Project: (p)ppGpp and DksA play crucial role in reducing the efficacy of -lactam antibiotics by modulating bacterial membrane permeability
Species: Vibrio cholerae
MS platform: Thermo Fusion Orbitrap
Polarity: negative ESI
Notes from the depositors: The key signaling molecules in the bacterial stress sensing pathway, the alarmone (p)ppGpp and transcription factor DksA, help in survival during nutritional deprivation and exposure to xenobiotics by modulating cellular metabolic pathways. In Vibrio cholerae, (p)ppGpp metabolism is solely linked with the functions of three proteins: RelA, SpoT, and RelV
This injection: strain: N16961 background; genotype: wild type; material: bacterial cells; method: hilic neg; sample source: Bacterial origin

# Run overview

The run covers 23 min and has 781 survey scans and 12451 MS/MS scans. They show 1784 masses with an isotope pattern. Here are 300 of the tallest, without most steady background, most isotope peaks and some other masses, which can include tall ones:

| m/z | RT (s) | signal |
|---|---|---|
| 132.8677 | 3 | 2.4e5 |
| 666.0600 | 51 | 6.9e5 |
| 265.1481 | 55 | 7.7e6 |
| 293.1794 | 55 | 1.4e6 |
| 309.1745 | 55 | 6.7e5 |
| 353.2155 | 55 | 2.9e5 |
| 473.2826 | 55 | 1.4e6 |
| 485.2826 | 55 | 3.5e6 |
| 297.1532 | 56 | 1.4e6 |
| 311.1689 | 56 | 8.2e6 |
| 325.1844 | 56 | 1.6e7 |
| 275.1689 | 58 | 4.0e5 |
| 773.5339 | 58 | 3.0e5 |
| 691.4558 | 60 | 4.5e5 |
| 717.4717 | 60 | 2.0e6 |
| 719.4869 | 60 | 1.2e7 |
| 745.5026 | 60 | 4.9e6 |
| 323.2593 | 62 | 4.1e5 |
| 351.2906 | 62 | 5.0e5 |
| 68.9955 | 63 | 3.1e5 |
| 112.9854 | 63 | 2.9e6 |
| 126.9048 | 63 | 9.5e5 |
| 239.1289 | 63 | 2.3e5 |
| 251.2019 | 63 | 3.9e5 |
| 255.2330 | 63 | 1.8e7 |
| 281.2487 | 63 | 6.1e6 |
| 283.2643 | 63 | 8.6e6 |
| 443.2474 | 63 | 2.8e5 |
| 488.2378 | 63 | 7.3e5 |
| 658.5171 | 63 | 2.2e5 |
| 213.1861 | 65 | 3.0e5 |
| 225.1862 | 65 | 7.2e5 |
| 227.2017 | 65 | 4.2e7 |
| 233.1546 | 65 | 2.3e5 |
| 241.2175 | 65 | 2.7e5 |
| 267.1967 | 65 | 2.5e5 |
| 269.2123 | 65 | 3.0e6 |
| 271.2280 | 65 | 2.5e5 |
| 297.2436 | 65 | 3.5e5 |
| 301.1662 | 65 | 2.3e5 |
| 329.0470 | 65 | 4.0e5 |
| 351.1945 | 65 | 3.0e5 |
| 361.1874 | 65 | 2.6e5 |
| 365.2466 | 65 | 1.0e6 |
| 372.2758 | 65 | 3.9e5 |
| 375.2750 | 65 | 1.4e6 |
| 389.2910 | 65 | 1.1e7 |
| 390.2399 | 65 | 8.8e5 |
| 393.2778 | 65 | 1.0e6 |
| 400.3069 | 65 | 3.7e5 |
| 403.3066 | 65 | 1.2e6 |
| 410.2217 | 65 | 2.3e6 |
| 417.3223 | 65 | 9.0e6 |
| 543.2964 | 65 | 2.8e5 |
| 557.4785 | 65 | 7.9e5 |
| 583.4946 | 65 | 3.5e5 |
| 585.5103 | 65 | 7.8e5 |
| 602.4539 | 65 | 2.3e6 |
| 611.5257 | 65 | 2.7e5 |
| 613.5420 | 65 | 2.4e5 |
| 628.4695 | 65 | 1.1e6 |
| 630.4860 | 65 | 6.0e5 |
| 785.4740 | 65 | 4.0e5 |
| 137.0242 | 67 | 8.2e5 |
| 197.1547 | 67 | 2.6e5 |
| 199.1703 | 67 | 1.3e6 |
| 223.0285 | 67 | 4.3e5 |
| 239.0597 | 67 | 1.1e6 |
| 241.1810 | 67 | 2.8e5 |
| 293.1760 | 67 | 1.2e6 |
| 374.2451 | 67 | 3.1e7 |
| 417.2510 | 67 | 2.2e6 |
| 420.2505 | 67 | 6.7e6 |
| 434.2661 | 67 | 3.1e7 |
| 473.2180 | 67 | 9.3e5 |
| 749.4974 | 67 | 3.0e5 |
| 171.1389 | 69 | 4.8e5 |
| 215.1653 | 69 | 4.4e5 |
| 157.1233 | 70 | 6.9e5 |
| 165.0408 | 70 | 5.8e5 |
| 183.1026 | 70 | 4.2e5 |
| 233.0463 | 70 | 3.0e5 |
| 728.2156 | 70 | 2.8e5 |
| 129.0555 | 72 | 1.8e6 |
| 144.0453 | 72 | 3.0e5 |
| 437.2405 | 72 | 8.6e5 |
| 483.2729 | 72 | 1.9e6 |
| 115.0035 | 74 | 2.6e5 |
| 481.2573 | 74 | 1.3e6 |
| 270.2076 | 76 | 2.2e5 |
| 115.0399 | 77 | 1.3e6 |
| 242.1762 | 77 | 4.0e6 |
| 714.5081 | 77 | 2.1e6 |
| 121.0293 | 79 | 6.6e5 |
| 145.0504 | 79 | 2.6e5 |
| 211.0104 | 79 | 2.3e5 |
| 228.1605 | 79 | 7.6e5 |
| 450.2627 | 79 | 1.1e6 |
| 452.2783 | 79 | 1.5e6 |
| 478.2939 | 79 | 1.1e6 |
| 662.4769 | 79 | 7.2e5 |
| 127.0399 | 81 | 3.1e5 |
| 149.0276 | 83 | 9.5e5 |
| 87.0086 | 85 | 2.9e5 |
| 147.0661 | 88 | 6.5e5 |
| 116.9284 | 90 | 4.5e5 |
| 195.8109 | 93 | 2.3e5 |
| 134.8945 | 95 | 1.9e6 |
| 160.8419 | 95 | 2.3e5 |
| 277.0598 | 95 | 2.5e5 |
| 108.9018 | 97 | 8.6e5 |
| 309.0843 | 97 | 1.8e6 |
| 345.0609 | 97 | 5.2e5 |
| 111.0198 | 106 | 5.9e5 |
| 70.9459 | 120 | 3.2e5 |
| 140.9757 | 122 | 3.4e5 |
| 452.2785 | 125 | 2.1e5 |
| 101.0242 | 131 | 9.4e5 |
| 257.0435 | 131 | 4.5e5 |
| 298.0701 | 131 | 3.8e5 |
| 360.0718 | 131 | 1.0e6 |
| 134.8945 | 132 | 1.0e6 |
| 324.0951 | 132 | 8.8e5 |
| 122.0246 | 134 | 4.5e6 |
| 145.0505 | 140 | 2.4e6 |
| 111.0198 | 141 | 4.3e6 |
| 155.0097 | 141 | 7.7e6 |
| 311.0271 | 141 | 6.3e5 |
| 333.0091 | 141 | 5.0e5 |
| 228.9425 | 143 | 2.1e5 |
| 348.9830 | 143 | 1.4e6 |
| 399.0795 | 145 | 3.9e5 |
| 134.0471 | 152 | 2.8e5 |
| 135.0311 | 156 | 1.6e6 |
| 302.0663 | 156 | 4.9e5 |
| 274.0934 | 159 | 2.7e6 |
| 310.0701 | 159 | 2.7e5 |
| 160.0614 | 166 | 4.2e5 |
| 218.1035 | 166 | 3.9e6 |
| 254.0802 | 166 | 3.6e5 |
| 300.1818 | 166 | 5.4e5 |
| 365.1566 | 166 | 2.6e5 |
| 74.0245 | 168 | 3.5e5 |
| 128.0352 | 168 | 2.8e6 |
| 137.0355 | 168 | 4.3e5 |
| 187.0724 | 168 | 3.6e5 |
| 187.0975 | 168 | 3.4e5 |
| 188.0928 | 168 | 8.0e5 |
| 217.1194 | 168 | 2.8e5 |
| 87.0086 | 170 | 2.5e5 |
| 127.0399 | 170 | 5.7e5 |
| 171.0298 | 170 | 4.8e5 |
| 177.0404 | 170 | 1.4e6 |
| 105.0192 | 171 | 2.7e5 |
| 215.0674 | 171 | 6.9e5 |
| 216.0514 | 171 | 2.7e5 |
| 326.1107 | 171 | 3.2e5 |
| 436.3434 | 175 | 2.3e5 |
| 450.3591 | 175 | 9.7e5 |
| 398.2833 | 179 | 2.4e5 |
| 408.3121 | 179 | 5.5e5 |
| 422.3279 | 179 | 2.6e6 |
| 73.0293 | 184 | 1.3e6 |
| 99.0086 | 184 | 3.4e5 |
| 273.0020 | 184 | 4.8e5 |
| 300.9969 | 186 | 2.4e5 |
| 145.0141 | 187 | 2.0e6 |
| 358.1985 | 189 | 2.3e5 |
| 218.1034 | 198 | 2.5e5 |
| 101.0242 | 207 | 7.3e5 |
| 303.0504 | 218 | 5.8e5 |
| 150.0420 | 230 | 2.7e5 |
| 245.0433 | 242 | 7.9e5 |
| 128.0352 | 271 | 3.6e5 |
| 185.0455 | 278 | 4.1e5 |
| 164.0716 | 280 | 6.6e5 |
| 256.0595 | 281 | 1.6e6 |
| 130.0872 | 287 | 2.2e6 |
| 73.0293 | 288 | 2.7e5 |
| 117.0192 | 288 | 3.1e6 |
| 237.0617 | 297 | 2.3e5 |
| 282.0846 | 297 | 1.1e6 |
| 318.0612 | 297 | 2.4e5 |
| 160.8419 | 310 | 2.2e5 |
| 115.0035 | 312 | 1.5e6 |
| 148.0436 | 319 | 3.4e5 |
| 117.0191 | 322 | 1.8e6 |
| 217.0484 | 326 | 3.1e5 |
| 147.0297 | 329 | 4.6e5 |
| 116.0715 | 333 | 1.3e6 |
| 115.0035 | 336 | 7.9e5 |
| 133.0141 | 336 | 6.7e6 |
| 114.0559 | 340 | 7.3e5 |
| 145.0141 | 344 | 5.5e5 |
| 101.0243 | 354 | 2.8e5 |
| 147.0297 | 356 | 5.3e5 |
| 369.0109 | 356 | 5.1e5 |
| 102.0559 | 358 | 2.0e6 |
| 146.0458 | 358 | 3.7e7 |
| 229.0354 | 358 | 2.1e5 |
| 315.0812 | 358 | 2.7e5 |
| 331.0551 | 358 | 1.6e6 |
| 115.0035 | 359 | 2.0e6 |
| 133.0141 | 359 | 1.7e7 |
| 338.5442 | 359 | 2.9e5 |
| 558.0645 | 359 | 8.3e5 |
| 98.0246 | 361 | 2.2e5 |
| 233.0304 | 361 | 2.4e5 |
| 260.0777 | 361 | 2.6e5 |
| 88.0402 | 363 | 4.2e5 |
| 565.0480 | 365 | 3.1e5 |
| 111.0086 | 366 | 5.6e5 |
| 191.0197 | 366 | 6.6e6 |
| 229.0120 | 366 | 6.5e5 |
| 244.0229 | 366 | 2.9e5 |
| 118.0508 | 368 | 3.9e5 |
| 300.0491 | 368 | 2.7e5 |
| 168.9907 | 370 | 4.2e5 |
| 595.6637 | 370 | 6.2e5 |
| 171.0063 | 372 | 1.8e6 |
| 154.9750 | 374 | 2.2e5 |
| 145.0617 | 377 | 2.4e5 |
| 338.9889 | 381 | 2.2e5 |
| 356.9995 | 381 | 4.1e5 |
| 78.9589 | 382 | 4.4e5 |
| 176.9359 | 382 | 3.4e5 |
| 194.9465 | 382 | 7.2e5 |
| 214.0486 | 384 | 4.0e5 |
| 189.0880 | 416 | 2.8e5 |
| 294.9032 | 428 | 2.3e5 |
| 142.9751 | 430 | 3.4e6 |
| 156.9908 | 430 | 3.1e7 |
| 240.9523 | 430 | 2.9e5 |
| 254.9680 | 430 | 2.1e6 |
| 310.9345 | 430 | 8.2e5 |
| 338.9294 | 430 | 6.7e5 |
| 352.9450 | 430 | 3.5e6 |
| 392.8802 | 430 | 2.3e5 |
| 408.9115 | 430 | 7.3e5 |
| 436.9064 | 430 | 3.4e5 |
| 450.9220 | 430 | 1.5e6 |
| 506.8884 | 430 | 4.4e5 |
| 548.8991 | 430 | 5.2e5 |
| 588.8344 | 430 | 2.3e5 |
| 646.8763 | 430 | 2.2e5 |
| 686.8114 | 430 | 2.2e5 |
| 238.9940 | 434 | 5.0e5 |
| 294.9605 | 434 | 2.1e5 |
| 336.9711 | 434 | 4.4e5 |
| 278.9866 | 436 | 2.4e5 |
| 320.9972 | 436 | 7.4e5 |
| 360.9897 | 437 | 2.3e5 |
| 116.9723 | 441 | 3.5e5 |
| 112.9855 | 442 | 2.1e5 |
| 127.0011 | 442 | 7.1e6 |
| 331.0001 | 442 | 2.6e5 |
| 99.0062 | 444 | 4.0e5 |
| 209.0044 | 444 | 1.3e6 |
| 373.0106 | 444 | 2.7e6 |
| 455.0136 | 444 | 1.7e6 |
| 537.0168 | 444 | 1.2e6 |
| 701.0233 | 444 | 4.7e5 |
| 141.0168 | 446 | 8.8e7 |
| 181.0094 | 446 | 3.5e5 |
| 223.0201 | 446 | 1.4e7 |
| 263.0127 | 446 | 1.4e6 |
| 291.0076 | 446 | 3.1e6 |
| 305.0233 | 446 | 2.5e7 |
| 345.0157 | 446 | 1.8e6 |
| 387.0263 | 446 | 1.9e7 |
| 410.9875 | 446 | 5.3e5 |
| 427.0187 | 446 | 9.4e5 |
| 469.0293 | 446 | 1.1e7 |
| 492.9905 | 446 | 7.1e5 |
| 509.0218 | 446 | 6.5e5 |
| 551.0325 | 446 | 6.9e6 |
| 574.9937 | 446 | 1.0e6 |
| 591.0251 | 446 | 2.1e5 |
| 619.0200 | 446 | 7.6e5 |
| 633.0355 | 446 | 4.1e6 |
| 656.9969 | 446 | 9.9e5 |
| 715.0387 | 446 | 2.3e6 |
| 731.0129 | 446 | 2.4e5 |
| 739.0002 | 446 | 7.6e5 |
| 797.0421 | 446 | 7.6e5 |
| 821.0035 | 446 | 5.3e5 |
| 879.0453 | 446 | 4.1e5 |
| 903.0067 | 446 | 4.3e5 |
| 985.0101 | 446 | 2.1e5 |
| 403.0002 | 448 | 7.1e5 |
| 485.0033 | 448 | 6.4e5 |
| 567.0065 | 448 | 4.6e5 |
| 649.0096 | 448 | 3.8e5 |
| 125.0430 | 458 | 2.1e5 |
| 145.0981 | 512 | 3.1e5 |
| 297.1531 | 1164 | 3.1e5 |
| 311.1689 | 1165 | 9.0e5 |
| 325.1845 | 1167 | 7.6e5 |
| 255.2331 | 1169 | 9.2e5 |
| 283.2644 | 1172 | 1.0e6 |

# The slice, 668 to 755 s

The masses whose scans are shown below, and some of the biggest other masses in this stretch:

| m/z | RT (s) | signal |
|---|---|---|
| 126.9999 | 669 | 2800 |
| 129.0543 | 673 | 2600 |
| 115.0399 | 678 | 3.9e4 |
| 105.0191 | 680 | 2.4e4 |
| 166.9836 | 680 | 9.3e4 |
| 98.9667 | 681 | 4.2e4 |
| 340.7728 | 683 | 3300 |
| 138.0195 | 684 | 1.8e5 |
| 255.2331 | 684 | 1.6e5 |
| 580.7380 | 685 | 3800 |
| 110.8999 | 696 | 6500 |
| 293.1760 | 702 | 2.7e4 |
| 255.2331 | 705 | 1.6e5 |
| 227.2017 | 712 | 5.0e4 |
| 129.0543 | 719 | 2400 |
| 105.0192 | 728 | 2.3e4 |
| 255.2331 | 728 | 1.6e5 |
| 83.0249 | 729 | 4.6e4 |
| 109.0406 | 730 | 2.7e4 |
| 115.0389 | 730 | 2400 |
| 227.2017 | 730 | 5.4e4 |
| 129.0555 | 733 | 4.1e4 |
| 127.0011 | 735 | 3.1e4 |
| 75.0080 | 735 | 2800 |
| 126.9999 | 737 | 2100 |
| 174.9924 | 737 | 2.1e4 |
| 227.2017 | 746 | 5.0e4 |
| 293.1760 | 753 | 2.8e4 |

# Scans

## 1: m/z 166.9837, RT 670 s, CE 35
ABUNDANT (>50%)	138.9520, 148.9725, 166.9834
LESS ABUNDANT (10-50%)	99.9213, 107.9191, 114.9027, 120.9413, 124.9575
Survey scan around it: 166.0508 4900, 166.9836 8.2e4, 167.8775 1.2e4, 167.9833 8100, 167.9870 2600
Reads as inorganic or metal-containing ion. This scan alone may not settle the call.

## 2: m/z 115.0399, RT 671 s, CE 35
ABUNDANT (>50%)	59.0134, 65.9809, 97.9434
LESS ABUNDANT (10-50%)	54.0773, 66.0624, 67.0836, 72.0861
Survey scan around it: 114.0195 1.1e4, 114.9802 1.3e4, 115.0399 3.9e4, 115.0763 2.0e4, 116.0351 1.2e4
The ion is C5H7O3-. This scan alone may not settle the call. Much of the strong signal is not assigned to this ion. The spectrum may be mixed.

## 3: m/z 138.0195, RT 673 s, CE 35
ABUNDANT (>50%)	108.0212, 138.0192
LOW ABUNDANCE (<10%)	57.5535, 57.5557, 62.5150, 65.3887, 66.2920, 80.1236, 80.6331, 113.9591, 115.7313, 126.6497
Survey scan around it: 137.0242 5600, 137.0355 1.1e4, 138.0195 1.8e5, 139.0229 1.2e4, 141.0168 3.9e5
The ion is C6H4NO3-. This scan alone may not settle the call.

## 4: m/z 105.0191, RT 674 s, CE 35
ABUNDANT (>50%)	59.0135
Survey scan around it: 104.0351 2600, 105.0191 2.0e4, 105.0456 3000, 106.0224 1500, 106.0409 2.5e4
Ion formula probably C3H5O4-. This scan alone may not settle the call.
Annotated peaks: 59.0135 C2H3O2- (loss of CH2O2)

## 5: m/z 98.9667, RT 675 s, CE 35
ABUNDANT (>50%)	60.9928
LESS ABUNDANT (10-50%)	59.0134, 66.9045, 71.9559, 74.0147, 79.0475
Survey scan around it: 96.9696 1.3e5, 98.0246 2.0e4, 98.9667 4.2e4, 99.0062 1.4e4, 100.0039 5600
Precursor loses HCN to 71.9559. Formula: undetermined. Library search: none.

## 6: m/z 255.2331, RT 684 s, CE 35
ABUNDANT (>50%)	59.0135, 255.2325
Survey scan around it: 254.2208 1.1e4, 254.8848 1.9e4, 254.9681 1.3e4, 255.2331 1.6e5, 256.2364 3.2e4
Ion C16H31O2-, likely [M-H]- of C16H32O2; structure open.
Ranked candidates for C16H32O2 [M-H]-: Tetradecyl acetate, CCCCCCCCCCCCCCOC(C)=O: 0.23; tetradecan-2-yl acetate, CCCCCCCCCCCCC(C)OC(C)=O: 0.04; tetradecan-7-yl acetate, CCCCCCCC(CCCCCC)OC(C)=O: 0.03; not listed: 0.70
Annotated peaks: 59.0135 C2H3O2- (loss of C14H28); 255.2325 C16H31O2- precursor

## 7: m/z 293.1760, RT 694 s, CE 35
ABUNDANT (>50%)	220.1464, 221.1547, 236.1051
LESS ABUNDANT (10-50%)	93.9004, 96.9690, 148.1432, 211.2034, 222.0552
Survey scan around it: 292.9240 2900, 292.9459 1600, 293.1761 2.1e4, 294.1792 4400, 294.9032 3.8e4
The ion is C17H25O4-.
Annotated peaks: 220.1464 C14H20O2-•; 221.1547 C14H21O2- (loss of C3H4O2); 236.1051 C13H16O4-•

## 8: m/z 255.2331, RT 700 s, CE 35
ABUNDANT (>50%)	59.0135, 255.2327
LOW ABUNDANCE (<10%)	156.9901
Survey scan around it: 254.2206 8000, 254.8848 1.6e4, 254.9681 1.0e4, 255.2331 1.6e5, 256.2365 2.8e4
Ion C16H31O2-, likely [M-H]- of C16H32O2; structure open.
Ranked candidates for C16H32O2 [M-H]-: Tetradecyl acetate, CCCCCCCCCCCCCCOC(C)=O: 0.13; not listed: 0.87
Annotated peaks: 59.0135 C2H3O2- (loss of C14H28); 255.2327 C16H31O2- precursor

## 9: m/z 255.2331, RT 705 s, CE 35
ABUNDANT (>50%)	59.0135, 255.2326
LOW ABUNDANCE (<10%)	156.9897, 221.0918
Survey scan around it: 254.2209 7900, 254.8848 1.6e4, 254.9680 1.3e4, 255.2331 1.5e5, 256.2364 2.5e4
Ion C16H31O2-, likely [M-H]- of C16H32O2; structure open.
Ranked candidates for C16H32O2 [M-H]-: Tetradecyl acetate, CCCCCCCCCCCCCCOC(C)=O: 0.14; tetradecan-2-yl acetate, CCCCCCCCCCCCC(C)OC(C)=O: 0.03; not listed: 0.83
Annotated peaks: 59.0135 C2H3O2- (loss of C14H28); 255.2326 C16H31O2- precursor

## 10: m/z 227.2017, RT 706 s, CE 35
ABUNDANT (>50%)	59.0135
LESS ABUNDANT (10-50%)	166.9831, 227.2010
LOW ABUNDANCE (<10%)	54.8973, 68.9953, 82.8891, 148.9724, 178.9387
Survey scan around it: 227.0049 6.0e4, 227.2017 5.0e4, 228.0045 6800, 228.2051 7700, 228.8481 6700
Ion C14H27O2-, likely [M-H]- of C14H28O2; structure open. Likely class: Fatty Acyls.
Ranked candidates for C14H28O2 [M-H]-: Dodecyl acetate, CCCCCCCCCCCCOC(C)=O: 0.11; Myristic acid, CCCCCCCCCCCCCC(=O)O: 0.10; not listed: 0.79
Annotated peaks: 59.0135 C2H3O2- (loss of C12H24); 227.2010 C14H27O2- precursor

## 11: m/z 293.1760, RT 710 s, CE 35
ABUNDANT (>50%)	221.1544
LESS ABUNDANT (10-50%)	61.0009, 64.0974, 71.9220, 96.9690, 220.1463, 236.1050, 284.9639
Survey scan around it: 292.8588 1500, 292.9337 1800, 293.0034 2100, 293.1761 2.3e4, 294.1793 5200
The ion is C17H25O4-.
Annotated peaks: 220.1463 C14H20O2-•; 221.1544 C14H21O2- (loss of C3H4O2); 236.1050 C13H16O4-•

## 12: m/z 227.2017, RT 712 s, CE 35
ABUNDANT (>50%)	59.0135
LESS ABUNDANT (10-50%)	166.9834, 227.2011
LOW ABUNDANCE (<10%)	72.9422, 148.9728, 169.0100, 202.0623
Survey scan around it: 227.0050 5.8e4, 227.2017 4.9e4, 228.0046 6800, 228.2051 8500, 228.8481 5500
Ion C14H27O2-, likely [M-H]- of C14H28O2; structure open. Likely class: Fatty Acyls.
Ranked candidates for C14H28O2 [M-H]-: Dodecyl acetate, CCCCCCCCCCCCOC(C)=O: 0.11; Myristic acid, CCCCCCCCCCCCCC(=O)O: 0.10; not listed: 0.79
Annotated peaks: 59.0135 C2H3O2- (loss of C12H24); 227.2011 C14H27O2- precursor

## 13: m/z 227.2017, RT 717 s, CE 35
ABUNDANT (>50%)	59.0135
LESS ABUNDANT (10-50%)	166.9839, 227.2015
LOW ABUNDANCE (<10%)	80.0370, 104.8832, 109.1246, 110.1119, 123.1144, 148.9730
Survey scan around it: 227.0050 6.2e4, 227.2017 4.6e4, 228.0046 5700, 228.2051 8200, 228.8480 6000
Ion C14H27O2-, likely [M-H]- of C14H28O2; structure open.
Ranked candidates for C14H28O2 [M-H]-: Dodecyl acetate, CCCCCCCCCCCCOC(C)=O: 0.11; Myristic acid, CCCCCCCCCCCCCC(=O)O: 0.10; not listed: 0.79
Annotated peaks: 59.0135 C2H3O2- (loss of C12H24); 227.2015 C14H27O2- precursor

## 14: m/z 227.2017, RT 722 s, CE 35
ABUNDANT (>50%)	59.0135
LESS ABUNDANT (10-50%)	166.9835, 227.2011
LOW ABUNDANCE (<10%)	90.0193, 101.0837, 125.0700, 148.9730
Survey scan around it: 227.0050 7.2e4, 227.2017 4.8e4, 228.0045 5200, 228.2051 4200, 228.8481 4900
Ion C14H27O2-, likely [M-H]- of C14H28O2; structure open. Likely class: Fatty Acyls.
Ranked candidates for C14H28O2 [M-H]-: Dodecyl acetate, CCCCCCCCCCCCOC(C)=O: 0.11; Myristic acid, CCCCCCCCCCCCCC(=O)O: 0.10; not listed: 0.79
Annotated peaks: 59.0135 C2H3O2- (loss of C12H24); 227.2011 C14H27O2- precursor

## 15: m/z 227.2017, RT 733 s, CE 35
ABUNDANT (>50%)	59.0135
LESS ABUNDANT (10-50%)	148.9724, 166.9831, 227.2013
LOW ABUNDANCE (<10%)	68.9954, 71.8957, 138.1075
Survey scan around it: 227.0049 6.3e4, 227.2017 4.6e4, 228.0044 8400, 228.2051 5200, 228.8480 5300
Ion C14H27O2-, likely [M-H]- of C14H28O2; structure open. Likely class: Fatty Acyls.
Ranked candidates for C14H28O2 [M-H]-: Dodecyl acetate, CCCCCCCCCCCCOC(C)=O: 0.11; Myristic acid, CCCCCCCCCCCCCC(=O)O: 0.10; not listed: 0.79
Annotated peaks: 59.0135 C2H3O2- (loss of C12H24); 227.2013 C14H27O2- precursor

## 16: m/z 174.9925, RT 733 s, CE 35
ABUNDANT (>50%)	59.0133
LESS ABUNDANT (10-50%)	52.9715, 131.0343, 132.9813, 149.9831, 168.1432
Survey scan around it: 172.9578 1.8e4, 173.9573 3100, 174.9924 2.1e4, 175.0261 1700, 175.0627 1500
Precursor loses C2H2O to 132.9813. Formula: undetermined. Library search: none.

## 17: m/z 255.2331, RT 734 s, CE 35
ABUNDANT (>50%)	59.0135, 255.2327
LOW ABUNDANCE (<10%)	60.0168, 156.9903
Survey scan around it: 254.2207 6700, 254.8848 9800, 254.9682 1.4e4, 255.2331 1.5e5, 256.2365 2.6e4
Ion C16H31O2-, likely [M-H]- of C16H32O2; structure open. Likely class: Fatty Acyls.
Annotated peaks: 59.0135 C2H3O2- (loss of C14H28); 255.2327 C16H31O2- precursor

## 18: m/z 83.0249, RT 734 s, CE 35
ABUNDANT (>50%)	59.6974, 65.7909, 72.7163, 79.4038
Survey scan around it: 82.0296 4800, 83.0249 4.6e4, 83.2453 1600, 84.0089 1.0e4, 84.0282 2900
Ion formula probably C3H3N2O-. This scan alone may not settle the call. Much of the strong signal is not assigned to this ion.

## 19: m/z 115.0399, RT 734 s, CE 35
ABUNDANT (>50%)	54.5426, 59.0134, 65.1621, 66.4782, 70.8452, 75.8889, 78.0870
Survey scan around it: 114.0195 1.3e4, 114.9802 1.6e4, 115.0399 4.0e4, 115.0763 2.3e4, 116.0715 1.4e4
The ion is C5H7O3-. This scan alone may not settle the call. Much of the strong signal is not assigned to this ion. The spectrum may be mixed.

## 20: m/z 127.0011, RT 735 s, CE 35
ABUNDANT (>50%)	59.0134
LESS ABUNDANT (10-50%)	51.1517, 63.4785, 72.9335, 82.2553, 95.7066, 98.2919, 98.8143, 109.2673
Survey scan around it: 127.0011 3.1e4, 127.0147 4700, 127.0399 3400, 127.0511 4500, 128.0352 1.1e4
Ion formula probably C3H4NaO4-. Another ion of the same compound would help confirm this. Much of the strong signal is not assigned to this ion.

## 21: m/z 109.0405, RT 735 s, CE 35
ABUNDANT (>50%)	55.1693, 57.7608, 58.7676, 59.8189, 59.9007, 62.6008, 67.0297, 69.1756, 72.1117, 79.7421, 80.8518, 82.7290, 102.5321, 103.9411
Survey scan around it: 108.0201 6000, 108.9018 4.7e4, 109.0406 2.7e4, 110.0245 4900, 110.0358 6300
The ion is C5H5N2O-. This scan alone may not settle the call. Much of the strong signal is not assigned to this ion. The spectrum may be mixed.

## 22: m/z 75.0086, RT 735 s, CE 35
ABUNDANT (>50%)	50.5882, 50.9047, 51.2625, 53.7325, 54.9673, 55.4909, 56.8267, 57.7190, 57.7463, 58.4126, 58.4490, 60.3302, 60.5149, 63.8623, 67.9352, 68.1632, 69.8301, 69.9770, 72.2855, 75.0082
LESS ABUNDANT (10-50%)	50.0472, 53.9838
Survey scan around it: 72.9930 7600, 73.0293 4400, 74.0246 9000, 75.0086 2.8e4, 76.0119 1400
Reads as inorganic or metal-containing ion.

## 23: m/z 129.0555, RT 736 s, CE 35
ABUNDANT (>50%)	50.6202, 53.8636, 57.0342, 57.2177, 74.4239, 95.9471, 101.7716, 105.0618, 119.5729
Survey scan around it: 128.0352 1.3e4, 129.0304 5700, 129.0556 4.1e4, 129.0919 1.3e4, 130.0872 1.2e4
Ion formula probably C6H9O3-. This scan alone may not settle the call. Much of the strong signal is not assigned to this ion.

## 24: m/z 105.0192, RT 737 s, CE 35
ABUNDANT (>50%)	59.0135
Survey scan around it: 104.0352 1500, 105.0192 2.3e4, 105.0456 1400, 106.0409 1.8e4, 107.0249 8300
The ion is C3H5O4-. This scan alone may not settle the call.
Annotated peaks: 59.0135 C2H3O2- (loss of CH2O2)

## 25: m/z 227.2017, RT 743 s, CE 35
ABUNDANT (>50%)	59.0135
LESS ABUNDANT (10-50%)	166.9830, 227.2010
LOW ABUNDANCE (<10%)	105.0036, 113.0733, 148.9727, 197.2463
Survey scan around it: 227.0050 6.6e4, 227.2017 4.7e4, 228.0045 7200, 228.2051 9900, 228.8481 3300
Ion C14H27O2-, likely [M-H]- of C14H28O2; structure open. Likely class: Fatty Acyls.
Ranked candidates for C14H28O2 [M-H]-: Dodecyl acetate, CCCCCCCCCCCCOC(C)=O: 0.11; Myristic acid, CCCCCCCCCCCCCC(=O)O: 0.10; not listed: 0.79
Annotated peaks: 59.0135 C2H3O2- (loss of C12H24); 227.2010 C14H27O2- precursor

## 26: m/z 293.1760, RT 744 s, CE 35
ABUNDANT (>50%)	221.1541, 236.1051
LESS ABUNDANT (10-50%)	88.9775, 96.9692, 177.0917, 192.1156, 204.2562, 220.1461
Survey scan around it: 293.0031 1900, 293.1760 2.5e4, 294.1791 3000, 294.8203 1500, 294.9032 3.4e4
The ion is C17H25O4-.
Annotated peaks: 177.0917 C11H13O2- (loss of C6H12O2); 192.1156 C12H16O2-•; 220.1461 C14H20O2-•; 221.1541 C14H21O2- (loss of C3H4O2); 236.1051 C13H16O4-•

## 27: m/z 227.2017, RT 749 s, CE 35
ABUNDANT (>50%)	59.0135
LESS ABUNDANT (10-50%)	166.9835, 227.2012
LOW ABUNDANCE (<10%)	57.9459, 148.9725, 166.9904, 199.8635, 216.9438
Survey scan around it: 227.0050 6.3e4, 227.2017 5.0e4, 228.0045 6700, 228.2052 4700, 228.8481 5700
Ion C14H27O2-, likely [M-H]- of C14H28O2; structure open. Likely class: Fatty Acyls.
Ranked candidates for C14H28O2 [M-H]-: Dodecyl acetate, CCCCCCCCCCCCOC(C)=O: 0.11; Myristic acid, CCCCCCCCCCCCCC(=O)O: 0.10; not listed: 0.79
Annotated peaks: 59.0135 C2H3O2- (loss of C12H24); 227.2012 C14H27O2- precursor

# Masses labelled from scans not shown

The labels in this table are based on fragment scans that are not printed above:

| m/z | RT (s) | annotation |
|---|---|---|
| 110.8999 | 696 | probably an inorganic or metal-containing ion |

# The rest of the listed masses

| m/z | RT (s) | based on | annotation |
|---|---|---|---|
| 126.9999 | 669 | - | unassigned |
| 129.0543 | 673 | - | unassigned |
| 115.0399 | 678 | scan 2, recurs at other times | probably C5H7O3- (the spectrum may be mixed) (perhaps background, or a peak's tail) |
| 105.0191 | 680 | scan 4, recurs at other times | tentatively C3H5O4- (perhaps background, or a peak's tail) |
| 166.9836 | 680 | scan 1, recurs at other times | probably an inorganic or metal-containing ion (perhaps background, or a peak's tail) |
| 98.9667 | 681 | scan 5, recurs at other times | unassigned (perhaps background, or a peak's tail) |
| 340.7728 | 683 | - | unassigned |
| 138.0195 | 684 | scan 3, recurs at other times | probably C6H4NO3- (perhaps background, or a peak's tail) |
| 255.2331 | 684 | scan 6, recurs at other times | probably C16H32O2 [M-H]- (perhaps background, or a peak's tail) |
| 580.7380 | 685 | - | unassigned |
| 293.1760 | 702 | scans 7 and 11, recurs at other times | C17H25O4- (perhaps background, or a peak's tail) |
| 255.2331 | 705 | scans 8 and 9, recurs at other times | probably C16H32O2 [M-H]- (perhaps background, or a peak's tail) |
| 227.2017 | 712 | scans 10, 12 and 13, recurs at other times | probably C14H28O2 [M-H]- (perhaps background, or a peak's tail) |
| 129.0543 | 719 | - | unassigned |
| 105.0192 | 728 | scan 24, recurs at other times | probably C3H5O4- (perhaps background, or a peak's tail) |
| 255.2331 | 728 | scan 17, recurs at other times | probably C16H32O2 [M-H]- (perhaps background, or a peak's tail) |
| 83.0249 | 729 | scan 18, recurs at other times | tentatively C3H3N2O- (the spectrum may be mixed) (perhaps background, or a peak's tail) |
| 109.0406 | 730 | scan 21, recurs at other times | probably C5H5N2O- (the spectrum may be mixed) (perhaps background, or a peak's tail) |
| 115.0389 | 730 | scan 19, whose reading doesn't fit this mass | unassigned |
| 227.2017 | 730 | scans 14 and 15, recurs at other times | probably C14H28O2 [M-H]- (perhaps background, or a peak's tail) |
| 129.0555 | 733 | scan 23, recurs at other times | tentatively C6H9O3- (the spectrum may be mixed) (perhaps background, or a peak's tail) |
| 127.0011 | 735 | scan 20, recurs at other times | tentatively C3H4NaO4- (the spectrum may be mixed) (perhaps background, or a peak's tail) |
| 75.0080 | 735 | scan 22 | probably an inorganic or metal-containing ion |
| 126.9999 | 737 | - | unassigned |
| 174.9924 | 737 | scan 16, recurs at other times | unassigned (perhaps background, or a peak's tail) |
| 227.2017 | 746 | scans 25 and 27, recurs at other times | probably C14H28O2 [M-H]- (perhaps background, or a peak's tail) |
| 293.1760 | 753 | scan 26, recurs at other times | C17H25O4- (perhaps background, or a peak's tail) |